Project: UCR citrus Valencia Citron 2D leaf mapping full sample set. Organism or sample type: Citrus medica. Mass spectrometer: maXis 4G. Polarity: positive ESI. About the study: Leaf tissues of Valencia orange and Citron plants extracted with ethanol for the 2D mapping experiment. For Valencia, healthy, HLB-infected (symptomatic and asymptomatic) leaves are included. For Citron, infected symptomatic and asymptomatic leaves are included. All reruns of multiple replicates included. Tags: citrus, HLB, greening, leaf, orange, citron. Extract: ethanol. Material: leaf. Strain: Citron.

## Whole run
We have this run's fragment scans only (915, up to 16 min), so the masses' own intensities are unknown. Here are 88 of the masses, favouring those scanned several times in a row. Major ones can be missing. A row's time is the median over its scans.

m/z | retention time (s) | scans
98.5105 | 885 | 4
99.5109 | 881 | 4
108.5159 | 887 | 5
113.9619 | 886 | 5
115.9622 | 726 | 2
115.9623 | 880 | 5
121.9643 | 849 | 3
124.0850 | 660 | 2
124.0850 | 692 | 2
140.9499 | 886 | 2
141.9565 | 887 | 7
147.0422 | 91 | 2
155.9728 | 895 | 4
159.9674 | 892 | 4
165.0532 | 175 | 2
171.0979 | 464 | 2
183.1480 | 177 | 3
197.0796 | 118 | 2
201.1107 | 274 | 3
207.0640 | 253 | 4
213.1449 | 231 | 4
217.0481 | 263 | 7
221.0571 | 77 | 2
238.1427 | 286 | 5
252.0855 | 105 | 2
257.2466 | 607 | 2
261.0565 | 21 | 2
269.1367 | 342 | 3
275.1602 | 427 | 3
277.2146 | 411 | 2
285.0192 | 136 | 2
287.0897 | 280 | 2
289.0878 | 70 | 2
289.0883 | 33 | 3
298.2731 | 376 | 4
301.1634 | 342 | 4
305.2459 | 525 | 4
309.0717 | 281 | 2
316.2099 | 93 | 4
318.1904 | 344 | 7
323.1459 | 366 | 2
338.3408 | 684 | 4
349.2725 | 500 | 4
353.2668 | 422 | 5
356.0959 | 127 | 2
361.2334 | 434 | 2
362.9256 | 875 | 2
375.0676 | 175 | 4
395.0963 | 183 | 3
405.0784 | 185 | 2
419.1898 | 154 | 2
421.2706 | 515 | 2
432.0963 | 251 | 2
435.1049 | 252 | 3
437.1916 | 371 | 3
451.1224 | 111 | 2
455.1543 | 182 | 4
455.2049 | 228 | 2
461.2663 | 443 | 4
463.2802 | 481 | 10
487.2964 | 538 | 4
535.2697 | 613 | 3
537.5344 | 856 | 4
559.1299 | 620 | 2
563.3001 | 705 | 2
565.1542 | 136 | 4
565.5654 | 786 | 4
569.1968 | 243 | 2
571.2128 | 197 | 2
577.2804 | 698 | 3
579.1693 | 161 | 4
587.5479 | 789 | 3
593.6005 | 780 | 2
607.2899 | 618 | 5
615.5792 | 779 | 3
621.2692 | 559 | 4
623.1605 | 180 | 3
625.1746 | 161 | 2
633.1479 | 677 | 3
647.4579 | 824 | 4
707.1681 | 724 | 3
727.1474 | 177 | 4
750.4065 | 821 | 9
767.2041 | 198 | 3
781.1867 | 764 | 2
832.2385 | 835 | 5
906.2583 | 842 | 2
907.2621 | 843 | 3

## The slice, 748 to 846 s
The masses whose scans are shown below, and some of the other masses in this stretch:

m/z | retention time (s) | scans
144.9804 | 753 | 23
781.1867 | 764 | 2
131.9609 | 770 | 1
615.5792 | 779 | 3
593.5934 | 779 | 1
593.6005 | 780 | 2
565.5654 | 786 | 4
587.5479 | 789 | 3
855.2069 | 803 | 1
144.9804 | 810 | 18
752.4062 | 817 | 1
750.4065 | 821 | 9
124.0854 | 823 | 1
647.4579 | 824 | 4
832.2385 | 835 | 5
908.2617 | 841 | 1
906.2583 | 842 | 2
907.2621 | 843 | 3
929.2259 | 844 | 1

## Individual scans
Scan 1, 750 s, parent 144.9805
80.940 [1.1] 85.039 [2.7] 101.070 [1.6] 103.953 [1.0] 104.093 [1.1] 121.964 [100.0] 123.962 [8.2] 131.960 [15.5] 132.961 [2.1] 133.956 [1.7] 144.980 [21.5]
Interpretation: Reads as inorganic or metal-containing ion.

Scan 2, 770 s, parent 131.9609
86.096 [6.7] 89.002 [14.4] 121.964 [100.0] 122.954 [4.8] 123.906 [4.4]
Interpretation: Reads as inorganic or metal-containing ion. A better scan would help confirm this.

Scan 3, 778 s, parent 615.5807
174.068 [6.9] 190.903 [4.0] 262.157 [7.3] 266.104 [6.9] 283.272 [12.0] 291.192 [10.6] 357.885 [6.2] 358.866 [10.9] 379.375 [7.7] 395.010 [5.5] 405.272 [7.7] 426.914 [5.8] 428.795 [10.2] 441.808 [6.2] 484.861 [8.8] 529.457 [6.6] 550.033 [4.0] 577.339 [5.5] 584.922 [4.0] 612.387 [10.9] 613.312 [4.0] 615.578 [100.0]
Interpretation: Ion formula probably C38H76N2NaO2+. This ion alone may not settle the call.

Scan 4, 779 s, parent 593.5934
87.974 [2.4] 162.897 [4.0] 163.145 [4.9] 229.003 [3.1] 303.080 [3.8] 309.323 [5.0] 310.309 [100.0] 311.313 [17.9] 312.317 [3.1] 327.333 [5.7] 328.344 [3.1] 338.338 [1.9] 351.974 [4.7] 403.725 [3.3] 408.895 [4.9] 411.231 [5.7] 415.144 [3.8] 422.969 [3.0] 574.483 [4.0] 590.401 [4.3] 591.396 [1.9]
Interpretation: Ion C38H77N2O2+, likely [M+H]+ of C38H76N2O2; structure open. A better scan would help confirm this.
Annotated peaks: m/z 309.323 C20H41N2+ | m/z 310.309 C20H40NO+
Candidates for C38H76N2O2 [M+H]+, with the chance of each: 0.31 CCCCCCCCCCCCCCCCCC(=O)NCCNC(=O)CCCCCCCCCCCCCCCCC | 0.06 CC(C)CCCCCCCCCCCCCCC(=O)NCCNC(=O)CCCCCCCCCCCCCCC(C)C | 0.63 not listed

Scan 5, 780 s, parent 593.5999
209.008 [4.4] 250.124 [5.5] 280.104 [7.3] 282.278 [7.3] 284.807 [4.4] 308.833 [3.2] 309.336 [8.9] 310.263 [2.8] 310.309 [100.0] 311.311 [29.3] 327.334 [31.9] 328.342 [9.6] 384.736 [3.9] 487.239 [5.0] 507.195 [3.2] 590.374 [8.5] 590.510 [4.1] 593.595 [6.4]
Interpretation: [M+H]+ of C38H76N2O2; probably CCCCCCCCCCCCCCCCCC(=O)NCCNC(=O)CCCCCCCCCCCCCCCCC or a near isomer. Likely class: Fatty Acyls.
Annotated peaks: m/z 282.278 C18H36NO+ | m/z 310.309 C20H40NO+ | m/z 327.334 C20H43N2O+ | m/z 593.595 precursor

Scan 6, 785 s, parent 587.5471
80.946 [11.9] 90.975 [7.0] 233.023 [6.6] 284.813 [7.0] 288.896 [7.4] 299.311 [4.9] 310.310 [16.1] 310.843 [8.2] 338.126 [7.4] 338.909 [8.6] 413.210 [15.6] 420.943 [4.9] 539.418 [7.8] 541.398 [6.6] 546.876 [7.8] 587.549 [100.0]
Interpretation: Ion formula probably C36H72N2NaO2+. This ion alone may not settle the call.

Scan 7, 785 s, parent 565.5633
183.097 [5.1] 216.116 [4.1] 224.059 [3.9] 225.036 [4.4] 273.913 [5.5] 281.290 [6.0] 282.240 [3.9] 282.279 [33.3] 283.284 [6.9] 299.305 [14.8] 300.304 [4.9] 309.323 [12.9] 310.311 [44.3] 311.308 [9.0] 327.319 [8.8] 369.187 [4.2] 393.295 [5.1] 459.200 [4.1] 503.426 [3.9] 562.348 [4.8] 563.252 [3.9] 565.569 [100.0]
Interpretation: [M+H]+ of C36H72N2O2; a weak lead is N-[2-(hexadecanoylamino)ethyl]octadecanamide, CCCCCCCCCCCCCCCCCC(=O)NCCNC(=O)CCCCCCCCCCCCCCC or something close to it. A better scan would help confirm this.
Annotated peaks: m/z 282.240 C17H32NO2+ | m/z 282.279 C18H36NO+ | m/z 299.305 C18H39N2O+ | m/z 309.323 C20H41N2+ | m/z 310.311 C20H40NO+ | m/z 565.569 precursor

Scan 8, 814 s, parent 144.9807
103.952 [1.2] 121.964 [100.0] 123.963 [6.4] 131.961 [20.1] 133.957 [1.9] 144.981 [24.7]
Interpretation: Reads as inorganic or metal-containing ion.

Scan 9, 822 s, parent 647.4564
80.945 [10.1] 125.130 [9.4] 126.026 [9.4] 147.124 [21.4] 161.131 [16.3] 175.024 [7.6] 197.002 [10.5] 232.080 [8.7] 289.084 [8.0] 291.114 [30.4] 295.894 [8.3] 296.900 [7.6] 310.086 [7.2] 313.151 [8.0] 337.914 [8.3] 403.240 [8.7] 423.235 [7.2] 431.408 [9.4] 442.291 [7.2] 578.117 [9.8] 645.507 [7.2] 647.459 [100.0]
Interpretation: Ion formula probably C42H64O3P+. A better scan would help confirm this.

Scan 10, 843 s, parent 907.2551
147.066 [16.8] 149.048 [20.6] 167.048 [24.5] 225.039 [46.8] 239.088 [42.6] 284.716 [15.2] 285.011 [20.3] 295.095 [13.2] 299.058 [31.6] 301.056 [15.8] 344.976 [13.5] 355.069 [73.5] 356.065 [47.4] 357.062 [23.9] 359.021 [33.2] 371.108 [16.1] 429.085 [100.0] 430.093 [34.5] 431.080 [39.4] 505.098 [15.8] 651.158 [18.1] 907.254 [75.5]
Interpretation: Reads as siloxane background ion. A better scan would help confirm this.

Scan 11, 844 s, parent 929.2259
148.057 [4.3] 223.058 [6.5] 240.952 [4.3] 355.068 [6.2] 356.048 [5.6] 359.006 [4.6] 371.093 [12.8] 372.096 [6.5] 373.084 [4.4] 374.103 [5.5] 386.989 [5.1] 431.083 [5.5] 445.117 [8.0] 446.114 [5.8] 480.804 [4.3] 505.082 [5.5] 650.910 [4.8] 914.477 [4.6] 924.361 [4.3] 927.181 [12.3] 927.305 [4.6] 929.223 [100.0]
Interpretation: Reads as siloxane background ion. A better scan would help confirm this.

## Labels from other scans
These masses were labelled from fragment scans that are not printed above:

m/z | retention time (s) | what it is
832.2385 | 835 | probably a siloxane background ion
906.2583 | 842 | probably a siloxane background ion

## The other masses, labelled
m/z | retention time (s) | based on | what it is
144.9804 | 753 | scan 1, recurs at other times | probably an inorganic or metal-containing ion (perhaps background, or a peak's tail)
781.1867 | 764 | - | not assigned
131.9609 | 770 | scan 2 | probably an inorganic or metal-containing ion
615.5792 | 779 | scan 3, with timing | probably [M+Na]+ of the molecule that gives 593.6005 (C38H76N2O2), usually a lab contaminant
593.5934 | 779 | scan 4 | probably C38H76N2O2 [M+H]+
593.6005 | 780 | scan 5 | likely CCCCCCCCCCCCCCCCCC(=O)NCCNC(=O)CCCCCCCCCCCCCCCCC or an isomer, C38H76N2O2 [M+H]+, usually a lab contaminant
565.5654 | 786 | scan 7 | tentatively N-[2-(hexadecanoylamino)ethyl]octadecanamide or an isomer, C36H72N2O2 [M+H]+, usually a lab contaminant
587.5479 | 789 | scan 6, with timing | probably [M+Na]+ of the molecule that gives 565.5654 (tentatively N-[2-(hexadecanoylamino)ethyl]octadecanamide or an isomer), usually a lab contaminant
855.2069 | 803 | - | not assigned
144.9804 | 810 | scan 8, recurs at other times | probably an inorganic or metal-containing ion (perhaps background, or a peak's tail)
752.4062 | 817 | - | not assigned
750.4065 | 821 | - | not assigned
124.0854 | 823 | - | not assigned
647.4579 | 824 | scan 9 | tentatively C42H64O3P+
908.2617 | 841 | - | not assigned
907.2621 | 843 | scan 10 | probably a siloxane background ion
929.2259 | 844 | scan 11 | probably a siloxane background ion

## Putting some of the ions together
- At 780 s, 2 masses probably come from one molecule, likely CCCCCCCCCCCCCCCCCC(=O)NCCNC(=O)CCCCCCCCCCCCCCCCC or an isomer (C38H76N2O2), usually a lab contaminant: 593.6005 [M+H]+ and 615.5792 [M+Na]+.
- At 786 s, 2 masses probably come from one molecule, tentatively N-[2-(hexadecanoylamino)ethyl]octadecanamide or an isomer (C36H72N2O2), usually a lab contaminant: 565.5654 [M+H]+ and 587.5479 [M+Na]+.